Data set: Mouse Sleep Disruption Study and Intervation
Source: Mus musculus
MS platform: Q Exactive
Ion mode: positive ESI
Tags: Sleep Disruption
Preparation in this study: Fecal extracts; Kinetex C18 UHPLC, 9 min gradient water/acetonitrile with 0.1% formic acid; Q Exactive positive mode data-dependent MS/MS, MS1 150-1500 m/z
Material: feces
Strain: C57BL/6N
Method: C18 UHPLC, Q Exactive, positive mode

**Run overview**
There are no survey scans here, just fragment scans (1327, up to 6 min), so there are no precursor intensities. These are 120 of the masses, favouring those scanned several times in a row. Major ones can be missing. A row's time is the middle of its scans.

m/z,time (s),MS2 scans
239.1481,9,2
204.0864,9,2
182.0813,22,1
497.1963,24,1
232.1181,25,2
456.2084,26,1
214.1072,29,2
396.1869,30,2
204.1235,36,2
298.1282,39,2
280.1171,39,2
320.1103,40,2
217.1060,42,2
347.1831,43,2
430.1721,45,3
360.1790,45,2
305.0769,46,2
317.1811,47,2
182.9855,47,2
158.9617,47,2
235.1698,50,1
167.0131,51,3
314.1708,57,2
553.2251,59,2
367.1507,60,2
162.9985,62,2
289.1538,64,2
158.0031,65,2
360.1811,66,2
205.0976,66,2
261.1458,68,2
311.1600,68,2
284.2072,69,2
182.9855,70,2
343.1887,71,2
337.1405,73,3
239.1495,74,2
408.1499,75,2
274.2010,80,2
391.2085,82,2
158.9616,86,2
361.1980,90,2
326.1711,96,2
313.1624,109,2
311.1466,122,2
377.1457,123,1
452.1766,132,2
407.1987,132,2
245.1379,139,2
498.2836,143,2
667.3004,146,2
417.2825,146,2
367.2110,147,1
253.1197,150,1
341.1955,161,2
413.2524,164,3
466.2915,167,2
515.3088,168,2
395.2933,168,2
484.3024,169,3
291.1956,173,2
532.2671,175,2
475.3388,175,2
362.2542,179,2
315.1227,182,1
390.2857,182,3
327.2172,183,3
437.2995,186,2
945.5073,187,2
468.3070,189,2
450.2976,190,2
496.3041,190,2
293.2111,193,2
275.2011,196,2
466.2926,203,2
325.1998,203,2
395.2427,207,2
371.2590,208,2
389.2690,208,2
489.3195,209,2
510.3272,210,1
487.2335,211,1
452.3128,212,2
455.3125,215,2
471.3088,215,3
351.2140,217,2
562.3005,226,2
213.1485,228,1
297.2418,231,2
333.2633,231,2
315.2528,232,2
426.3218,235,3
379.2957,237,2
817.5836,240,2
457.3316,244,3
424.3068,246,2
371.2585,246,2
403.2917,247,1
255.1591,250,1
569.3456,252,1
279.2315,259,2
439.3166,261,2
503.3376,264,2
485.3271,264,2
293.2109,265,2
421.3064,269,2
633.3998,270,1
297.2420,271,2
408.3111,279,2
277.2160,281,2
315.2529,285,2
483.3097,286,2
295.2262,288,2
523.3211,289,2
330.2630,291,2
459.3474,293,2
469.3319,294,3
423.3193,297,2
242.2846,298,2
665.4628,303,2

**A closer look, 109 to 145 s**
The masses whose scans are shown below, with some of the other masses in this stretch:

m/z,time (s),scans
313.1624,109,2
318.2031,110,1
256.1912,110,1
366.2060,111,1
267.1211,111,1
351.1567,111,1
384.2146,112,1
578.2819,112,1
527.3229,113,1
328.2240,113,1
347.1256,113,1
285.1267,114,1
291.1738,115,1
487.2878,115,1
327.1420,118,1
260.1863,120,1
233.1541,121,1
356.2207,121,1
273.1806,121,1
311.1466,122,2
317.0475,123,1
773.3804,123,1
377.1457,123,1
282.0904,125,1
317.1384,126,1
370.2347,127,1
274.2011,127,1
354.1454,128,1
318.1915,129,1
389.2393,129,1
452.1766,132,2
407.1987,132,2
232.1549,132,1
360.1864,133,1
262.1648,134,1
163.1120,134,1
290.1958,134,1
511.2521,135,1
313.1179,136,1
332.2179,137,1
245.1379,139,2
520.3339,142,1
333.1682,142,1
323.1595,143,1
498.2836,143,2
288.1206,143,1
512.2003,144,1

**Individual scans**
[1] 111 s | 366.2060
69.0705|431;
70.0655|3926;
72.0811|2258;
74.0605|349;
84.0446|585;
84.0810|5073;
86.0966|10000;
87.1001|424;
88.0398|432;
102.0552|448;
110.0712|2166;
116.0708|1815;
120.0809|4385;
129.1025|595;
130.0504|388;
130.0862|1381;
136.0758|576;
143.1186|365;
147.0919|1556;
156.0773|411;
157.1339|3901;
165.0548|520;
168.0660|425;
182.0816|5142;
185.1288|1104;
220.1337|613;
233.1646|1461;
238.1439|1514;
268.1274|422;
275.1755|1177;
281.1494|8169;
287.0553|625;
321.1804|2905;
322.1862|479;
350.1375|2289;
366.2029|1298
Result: C18H28N3O5+; most likely C18H27N3O5 as [M+H]+. No structure assigned. Confidence 0.92. Likely class: Polypeptides.
Peaks: 69.0705 C5H9+; 70.0655 C4H8N+; 72.0811 C4H10N+; 84.0446 C4H6NO+; 84.0810 C5H10N+; 86.0966 C5H12N+; 88.0398 C3H6NO2+; 102.0552 C4H8NO2+; 110.0712 C5H8N3+; 116.0708 C5H10NO2+; 120.0809 C8H10N+; 129.1025 C6H13N2O+; 130.0862 C6H12NO2+; 136.0758 C8H10NO+; 147.0919 C9H11N2+; 156.0773 C6H10N3O2+; 157.1339 C8H17N2O+; 165.0548 C9H9O3+; 168.0660 C8H10NO3+; 182.0816 C9H12NO3+; 185.1288 C9H17N2O2+; 220.1337 C13H18NO2+; 233.1646 C14H21N2O+; 238.1439 C13H20NO3+; 275.1755 C16H23N2O2+; 281.1494 C14H21N2O4+; 321.1804 C17H25N2O4+; 366.2029 precursor

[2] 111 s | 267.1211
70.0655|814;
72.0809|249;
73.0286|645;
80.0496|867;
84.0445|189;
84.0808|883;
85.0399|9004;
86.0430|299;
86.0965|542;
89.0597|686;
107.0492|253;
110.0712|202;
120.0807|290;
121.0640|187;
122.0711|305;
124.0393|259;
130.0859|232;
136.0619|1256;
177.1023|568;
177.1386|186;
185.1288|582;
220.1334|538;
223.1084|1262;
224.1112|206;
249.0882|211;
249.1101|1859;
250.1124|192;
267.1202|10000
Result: Ion formula probably C12H20NaO5+. This ion alone may not settle the call.

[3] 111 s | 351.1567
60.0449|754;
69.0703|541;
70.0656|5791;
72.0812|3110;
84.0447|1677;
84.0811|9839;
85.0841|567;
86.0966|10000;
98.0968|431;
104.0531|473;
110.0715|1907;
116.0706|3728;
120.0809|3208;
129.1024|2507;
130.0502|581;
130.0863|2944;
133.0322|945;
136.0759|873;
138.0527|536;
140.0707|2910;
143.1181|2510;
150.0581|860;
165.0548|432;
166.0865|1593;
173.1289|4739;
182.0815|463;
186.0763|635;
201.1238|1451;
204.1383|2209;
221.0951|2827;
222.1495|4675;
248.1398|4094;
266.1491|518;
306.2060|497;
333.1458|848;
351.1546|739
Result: Ranked ion formulas (unconfirmed): C17H23N2O6+ 0.43. Low-mass fragments fit 130.0502 C5H8NO3+, 120.0809 C8H10N+, 116.0706 C5H10NO2+, 86.0966 C5H12N+, 84.0811 C5H10N+, 84.0447 C4H6NO+, 72.0812 C4H10N+, 70.0656 C4H8N+, 69.0703 C5H9+, 60.0449 C2H6NO+. Possible markers: 120.0809 (phenylalanine immonium), 86.0966 (leucine or isoleucine immonium), 84.0811 (lysine or pipecolate immonium).

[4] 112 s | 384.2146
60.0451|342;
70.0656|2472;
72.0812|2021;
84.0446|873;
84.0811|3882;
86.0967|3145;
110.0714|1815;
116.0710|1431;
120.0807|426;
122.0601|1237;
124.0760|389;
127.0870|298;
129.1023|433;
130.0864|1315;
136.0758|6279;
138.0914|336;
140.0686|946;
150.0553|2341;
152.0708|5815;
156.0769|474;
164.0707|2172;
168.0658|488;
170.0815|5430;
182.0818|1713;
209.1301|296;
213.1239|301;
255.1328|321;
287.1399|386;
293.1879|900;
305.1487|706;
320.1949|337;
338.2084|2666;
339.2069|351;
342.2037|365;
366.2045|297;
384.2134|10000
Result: Ion formula probably C18H30N3O6+. This ion alone may not settle the call. Confidence 0.60.
Peaks: 60.0451 C2H6NO+; 70.0656 C4H8N+; 72.0812 C4H10N+; 84.0446 C4H6NO+; 84.0811 C5H10N+; 86.0967 C5H12N+; 110.0714 C5H8N3+; 116.0710 C5H10NO2+; 120.0807 C8H10N+; 122.0601 C7H8NO+; 124.0760 C7H10NO+; 127.0870 C6H11N2O+; 129.1023 C6H13N2O+; 130.0864 C6H12NO2+; 136.0758 C8H10NO+; 138.0914 C8H12NO+; 150.0553 C8H8NO2+; 152.0708 C8H10NO2+; 156.0769 C6H10N3O2+; 164.0707 C9H10NO2+; 168.0658 C8H10NO3+; 170.0815 C8H12NO3+; 182.0818 C9H12NO3+; 209.1301 C11H17N2O2+; 213.1239 C10H17N2O3+; 255.1328 C12H19N2O4+; 287.1399 C16H19N2O3+; 293.1879 C16H25N2O3+; 305.1487 C16H21N2O4+; 338.2084 C17H28N3O4+; 342.2037 C16H28N3O5+; 366.2045 C18H28N3O5+; 384.2134 precursor

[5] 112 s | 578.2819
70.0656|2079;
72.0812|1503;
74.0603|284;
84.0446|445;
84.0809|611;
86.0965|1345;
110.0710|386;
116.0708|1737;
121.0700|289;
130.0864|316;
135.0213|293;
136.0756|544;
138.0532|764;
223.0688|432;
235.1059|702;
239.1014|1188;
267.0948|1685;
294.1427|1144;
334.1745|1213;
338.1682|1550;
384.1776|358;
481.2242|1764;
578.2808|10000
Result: Ion formula probably C25H41N5NaO9+. Confidence 0.76.
Peaks: 70.0656 C4H8N+; 72.0812 C4H10N+; 74.0603 C3H8NO+; 84.0446 C4H6NO+; 84.0809 C5H10N+; 86.0965 C5H12N+; 110.0710 C5H8N3+; 116.0708 C5H10NO2+; 130.0864 C6H12NO2+; 136.0756 C8H10NO+; 138.0532 C5H9NNaO2+; 235.1059 C10H16N2NaO3+; 481.2242 C20H34N4NaO8+; 578.2808 precursor

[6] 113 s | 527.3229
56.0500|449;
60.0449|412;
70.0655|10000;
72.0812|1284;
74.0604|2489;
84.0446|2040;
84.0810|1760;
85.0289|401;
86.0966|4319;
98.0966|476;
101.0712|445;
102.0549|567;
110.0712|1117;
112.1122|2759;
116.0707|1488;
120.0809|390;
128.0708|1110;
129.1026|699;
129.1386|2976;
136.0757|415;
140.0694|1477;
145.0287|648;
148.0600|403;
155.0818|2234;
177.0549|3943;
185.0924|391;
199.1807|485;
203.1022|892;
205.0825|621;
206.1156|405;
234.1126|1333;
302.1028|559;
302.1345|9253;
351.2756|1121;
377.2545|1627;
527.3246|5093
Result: C29H43N4O5+; most likely C29H42N4O5 as [M+H]+. No structure assigned. A better scan would help confirm this. Confidence 0.85.
Peaks: 56.0500 C3H6N+; 60.0449 C2H6NO+; 70.0655 C4H8N+; 72.0812 C4H10N+; 74.0604 C3H8NO+; 84.0446 C4H6NO+; 84.0810 C5H10N+; 85.0289 C4H5O2+; 86.0966 C5H12N+; 98.0966 C6H12N+; 101.0712 C4H9N2O+; 102.0549 C4H8NO2+; 110.0712 C5H8N3+; 112.1122 C7H14N+; 116.0707 C5H10NO2+; 128.0708 C6H10NO2+; 129.1026 C6H13N2O+; 129.1386 C7H17N2+; 136.0757 C8H10NO+; 140.0694 C5H8N4O+•; 145.0287 C9H5O2+; 148.0600 C5H10NO4+; 155.0818 C7H11N2O2+; 177.0549 C10H9O3+; 199.1807 C11H23N2O+; 203.1022 C8H15N2O4+; 205.0825 C7H13N2O5+; 234.1126 C13H16NO3+; 302.1028 C16H16NO5+; 351.2756 C19H35N4O2+; 377.2545 C20H33N4O3+; 527.3246 precursor

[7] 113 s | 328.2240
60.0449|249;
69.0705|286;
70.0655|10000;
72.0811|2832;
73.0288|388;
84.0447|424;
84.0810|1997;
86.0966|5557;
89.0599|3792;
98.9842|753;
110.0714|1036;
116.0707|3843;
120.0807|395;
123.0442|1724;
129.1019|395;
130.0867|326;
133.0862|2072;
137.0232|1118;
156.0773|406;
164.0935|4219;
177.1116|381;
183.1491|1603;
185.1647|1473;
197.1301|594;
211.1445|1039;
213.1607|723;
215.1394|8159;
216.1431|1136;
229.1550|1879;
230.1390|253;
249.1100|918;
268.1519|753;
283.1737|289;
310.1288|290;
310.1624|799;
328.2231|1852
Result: C16H30N3O4+; most likely C16H29N3O4 as [M+H]+. No structure assigned. Confidence 0.93.
Peaks: 70.0655 C4H8N+; 72.0811 C4H10N+; 84.0447 C4H6NO+; 84.0810 C5H10N+; 86.0966 C5H12N+; 110.0714 C5H8N3+; 116.0707 C5H10NO2+; 123.0442 C7H7O2+; 137.0232 C7H5O3+; 156.0773 C6H10N3O2+; 164.0935 C9H12N2O+•; 183.1491 C10H19N2O+; 185.1647 C10H21N2O+; 197.1301 C10H17N2O2+; 211.1445 C11H19N2O2+; 213.1607 C11H21N2O2+; 215.1394 C10H19N2O3+; 229.1550 C11H21N2O3+; 328.2231 precursor
Ranked candidates for C16H29N3O4 [M+H]+: Diprotin B, CC(C)CC(NC(=O)C1CCCN1C(=O)C(N)C(C)C)C(=O)O, p=0.18; CCC(C)C(NC(=O)C1CCCN1C(=O)C(N)C(C)C)C(=O)O, p=0.12; Ile-Pro-Val, CCC(C)C(N)C(=O)N1CCCC1C(=O)NC(C(=O)O)C(C)C, p=0.11; Leu-Pro-Val, CC(C)CC(N)C(=O)N1CCCC1C(=O)NC(C(=O)O)C(C)C, p=0.04; something else, p=0.55

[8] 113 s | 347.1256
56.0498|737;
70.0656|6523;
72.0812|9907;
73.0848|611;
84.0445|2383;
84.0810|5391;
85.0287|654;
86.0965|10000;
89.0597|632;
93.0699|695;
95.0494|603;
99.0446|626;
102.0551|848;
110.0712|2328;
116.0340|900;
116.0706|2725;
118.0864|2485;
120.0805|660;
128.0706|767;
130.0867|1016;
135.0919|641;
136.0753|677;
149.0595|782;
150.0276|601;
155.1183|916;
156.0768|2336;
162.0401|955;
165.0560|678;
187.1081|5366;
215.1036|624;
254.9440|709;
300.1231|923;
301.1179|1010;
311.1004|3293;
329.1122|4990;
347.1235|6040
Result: Low-mass fragments fit 120.0805 C8H10N+, 118.0864 C5H12NO2+, 116.0706 C5H10NO2+, 116.0340 C4H6NO3+, 102.0551 C4H8NO2+, 93.0699 C7H9+, 89.0597 C4H9O2+, 86.0965 C5H12N+, 85.0287 C4H5O2+, 84.0810 C5H10N+, 84.0445 C4H6NO+, 72.0812 C4H10N+, 70.0656 C4H8N+, 56.0498 C3H6N+. Possible markers: 86.0965 (leucine or isoleucine immonium), 84.0810 (lysine or pipecolate immonium), 84.0445 (glutamate or glutamine fragment).

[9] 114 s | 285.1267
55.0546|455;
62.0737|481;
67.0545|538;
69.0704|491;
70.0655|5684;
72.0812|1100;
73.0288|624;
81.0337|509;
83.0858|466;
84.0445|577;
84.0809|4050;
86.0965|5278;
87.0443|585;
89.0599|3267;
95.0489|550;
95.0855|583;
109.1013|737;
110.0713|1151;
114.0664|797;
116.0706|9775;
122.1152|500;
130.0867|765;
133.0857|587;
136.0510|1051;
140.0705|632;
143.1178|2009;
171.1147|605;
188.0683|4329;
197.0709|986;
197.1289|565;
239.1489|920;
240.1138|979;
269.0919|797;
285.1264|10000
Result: Ion formula probably C13H21N2O3S+. Confidence 0.66.
Peaks: 55.0546 C4H7+; 67.0545 C5H7+; 69.0704 C5H9+; 70.0655 C4H8N+; 72.0812 C4H10N+; 73.0288 C3H5O2+; 81.0337 C5H5O+; 83.0858 C6H11+; 84.0445 C4H6NO+; 84.0809 C5H10N+; 86.0965 C5H12N+; 87.0443 C4H7O2+; 95.0489 C6H7O+; 95.0855 C7H11+; 109.1013 C8H13+; 116.0706 C5H10NO2+; 130.0867 C6H12NO2+; 136.0510 C8H8O2+•; 140.0705 C7H10NO2+; 143.1178 C7H15N2O+; 197.1289 C10H17N2O2+; 285.1264 precursor

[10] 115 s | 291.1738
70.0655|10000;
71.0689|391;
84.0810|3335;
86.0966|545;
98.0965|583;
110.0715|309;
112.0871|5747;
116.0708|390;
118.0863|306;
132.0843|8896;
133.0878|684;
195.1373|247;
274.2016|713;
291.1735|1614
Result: C13H27N2O3S+; most likely C13H26N2O3S as [M+H]+. No structure assigned. Confidence 0.96. Likely class: Carboxylic acids and derivatives.
Peaks: 70.0655 C4H8N+; 84.0810 C5H10N+; 86.0966 C5H12N+; 98.0965 C6H12N+; 132.0843 C6H14NS+; 291.1735 precursor

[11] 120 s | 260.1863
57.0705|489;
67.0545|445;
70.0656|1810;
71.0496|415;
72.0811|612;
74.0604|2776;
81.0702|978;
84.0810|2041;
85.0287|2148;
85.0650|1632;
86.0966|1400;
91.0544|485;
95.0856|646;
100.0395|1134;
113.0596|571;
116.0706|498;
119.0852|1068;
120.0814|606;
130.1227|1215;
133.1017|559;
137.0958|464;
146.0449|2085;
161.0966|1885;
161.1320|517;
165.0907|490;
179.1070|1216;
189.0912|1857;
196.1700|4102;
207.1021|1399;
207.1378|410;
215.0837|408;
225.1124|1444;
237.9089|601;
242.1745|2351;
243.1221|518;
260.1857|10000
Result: Ion formula probably C13H26NO4+. Confidence 0.53.
Peaks: 57.0705 C4H9+; 67.0545 C5H7+; 70.0656 C4H8N+; 71.0496 C4H7O+; 72.0811 C4H10N+; 74.0604 C3H8NO+; 81.0702 C6H9+; 84.0810 C5H10N+; 85.0287 C4H5O2+; 85.0650 C5H9O+; 86.0966 C5H12N+; 91.0544 C7H7+; 95.0856 C7H11+; 100.0395 C4H6NO2+; 113.0596 C6H9O2+; 116.0706 C5H10NO2+; 119.0852 C9H11+; 120.0814 C8H10N+; 130.1227 C7H16NO+; 133.1017 C10H13+; 137.0958 C9H13O+; 146.0449 C5H8NO4+; 161.0966 C11H13O+; 161.1320 C12H17+; 165.0907 C10H13O2+; 179.1070 C11H15O2+; 196.1700 C12H22NO+; 207.1378 C13H19O2+; 242.1745 C13H24NO3+; 260.1857 precursor

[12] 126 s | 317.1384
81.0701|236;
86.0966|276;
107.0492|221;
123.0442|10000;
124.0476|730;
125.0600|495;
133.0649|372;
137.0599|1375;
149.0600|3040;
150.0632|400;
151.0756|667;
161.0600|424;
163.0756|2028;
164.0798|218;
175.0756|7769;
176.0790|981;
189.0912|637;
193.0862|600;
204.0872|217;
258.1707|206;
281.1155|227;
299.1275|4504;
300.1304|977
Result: The ion is C18H21O5+. Confidence 1.00.
Peaks: 123.0442 C7H7O2+; 125.0600 C7H9O2+; 137.0599 C8H9O2+; 149.0600 C9H9O2+; 151.0756 C9H11O2+; 161.0600 C10H9O2+; 163.0756 C10H11O2+; 175.0756 C11H11O2+; 189.0912 C12H13O2+; 193.0862 C11H13O3+; 299.1275 C18H19O4+

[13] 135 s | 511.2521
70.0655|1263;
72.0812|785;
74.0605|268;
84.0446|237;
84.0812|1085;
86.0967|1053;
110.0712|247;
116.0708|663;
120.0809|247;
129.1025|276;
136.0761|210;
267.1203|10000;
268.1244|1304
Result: Low-mass fragments fit 116.0708 C5H10NO2+, 86.0967 C5H12N+, 84.0812 C5H10N+, 72.0812 C4H10N+, 70.0655 C4H8N+.

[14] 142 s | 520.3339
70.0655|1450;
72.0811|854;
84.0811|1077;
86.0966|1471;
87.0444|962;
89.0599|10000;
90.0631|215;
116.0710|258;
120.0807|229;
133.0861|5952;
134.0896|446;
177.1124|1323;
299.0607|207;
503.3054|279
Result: The ion is C22H50NO12+. Confidence 0.98. Likely class: Organooxygen compounds.
Peaks: 87.0444 C4H7O2+; 89.0599 C4H9O2+; 133.0861 C6H13O3+; 177.1124 C8H17O4+

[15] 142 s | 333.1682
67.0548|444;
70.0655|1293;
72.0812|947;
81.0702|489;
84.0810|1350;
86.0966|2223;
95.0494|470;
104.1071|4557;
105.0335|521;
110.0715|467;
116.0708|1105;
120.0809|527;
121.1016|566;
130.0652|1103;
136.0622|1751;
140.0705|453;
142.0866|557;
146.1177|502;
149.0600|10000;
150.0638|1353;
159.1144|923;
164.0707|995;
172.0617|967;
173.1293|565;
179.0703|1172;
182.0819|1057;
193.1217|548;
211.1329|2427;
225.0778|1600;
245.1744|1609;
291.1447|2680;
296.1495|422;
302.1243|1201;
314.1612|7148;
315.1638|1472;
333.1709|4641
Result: Neutral losses: CH5N to 302.1243. Low-mass fragments fit 130.0652 C9H8N+, 120.0809 C8H10N+, 116.0708 C5H10NO2+, 104.1071 C5H14NO+, 86.0966 C5H12N+, 84.0810 C5H10N+, 72.0812 C4H10N+, 70.0655 C4H8N+. Possible markers: 104.1071 (choline), 86.0966 (leucine or isoleucine immonium).

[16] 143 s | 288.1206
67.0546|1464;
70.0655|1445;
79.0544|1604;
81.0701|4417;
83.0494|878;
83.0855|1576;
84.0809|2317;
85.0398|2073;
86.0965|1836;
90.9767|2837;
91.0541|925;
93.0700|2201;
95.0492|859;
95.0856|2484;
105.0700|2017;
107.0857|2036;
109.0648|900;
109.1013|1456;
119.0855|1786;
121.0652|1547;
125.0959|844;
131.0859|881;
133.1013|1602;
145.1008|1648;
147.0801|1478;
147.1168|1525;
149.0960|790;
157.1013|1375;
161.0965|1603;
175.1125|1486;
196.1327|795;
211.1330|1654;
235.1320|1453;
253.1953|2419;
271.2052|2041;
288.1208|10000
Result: The ion is C14H19NNaO4+. This ion alone may not settle the call. Confidence 0.91.
Peaks: 67.0546 C5H7+; 70.0655 C4H8N+; 79.0544 C6H7+; 81.0701 C6H9+; 83.0494 C5H7O+; 83.0855 C6H11+; 84.0809 C5H10N+; 86.0965 C5H12N+; 91.0541 C7H7+; 93.0700 C7H9+; 95.0492 C6H7O+; 95.0856 C7H11+; 105.0700 C8H9+; 107.0857 C8H11+; 109.0648 C7H9O+; 109.1013 C8H13+; 119.0855 C9H11+; 121.0652 C8H9O+; 125.0959 C8H13O+; 131.0859 C10H11+; 133.1013 C10H13+; 145.1008 C11H13+; 147.0801 C10H11O+; 147.1168 C11H15+; 149.0960 C10H13O+; 157.1013 C12H13+; 161.0965 C11H13O+; 175.1125 C12H15O+; 196.1327 C11H18NO2+; 211.1330 C12H19O3+; 235.1320 C14H19O3+; 288.1208 precursor

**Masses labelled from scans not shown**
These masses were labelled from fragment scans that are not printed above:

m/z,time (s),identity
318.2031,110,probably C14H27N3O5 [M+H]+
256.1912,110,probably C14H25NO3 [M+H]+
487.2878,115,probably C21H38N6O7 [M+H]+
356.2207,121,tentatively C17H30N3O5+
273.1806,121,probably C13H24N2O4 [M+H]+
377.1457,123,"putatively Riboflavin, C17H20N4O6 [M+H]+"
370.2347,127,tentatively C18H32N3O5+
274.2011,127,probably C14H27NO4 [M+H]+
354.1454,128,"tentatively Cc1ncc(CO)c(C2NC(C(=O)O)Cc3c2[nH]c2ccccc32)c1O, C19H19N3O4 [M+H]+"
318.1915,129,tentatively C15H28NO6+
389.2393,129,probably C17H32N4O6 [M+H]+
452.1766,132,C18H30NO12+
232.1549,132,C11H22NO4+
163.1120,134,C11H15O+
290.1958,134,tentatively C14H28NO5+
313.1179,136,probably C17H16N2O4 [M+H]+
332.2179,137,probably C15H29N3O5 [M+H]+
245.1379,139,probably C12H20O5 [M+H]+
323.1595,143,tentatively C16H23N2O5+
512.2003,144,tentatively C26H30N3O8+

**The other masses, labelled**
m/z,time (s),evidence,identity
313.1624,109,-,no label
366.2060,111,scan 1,probably C18H27N3O5 [M+H]+
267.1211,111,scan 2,tentatively C12H20NaO5+
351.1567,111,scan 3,no label
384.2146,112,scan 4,tentatively C18H30N3O6+
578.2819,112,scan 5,tentatively C25H41N5NaO9+
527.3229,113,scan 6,probably C29H42N4O5 [M+H]+
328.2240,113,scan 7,probably C16H29N3O4 [M+H]+
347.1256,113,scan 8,no label
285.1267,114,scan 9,tentatively C13H21N2O3S+
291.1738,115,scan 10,probably C13H26N2O3S [M+H]+
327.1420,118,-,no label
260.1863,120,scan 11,tentatively C13H26NO4+
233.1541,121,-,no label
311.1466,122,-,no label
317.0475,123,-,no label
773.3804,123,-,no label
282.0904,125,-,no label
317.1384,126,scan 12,C18H21O5+
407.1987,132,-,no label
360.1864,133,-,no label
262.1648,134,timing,probably [M+NH4]+ of the molecule that gives 245.1379 (C12H20O5)
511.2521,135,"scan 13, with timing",probably [2M+Na]+ of the molecule that gives 245.1379 (C12H20O5)
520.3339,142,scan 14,C22H50NO12+
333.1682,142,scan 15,no label
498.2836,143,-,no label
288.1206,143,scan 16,probably C14H19NNaO4+

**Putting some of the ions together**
- At 139 s, 3 masses probably come from one molecule, C12H20O5: 245.1379 [M+H]+, 262.1648 [M+NH4]+ and 511.2521 [2M+Na]+.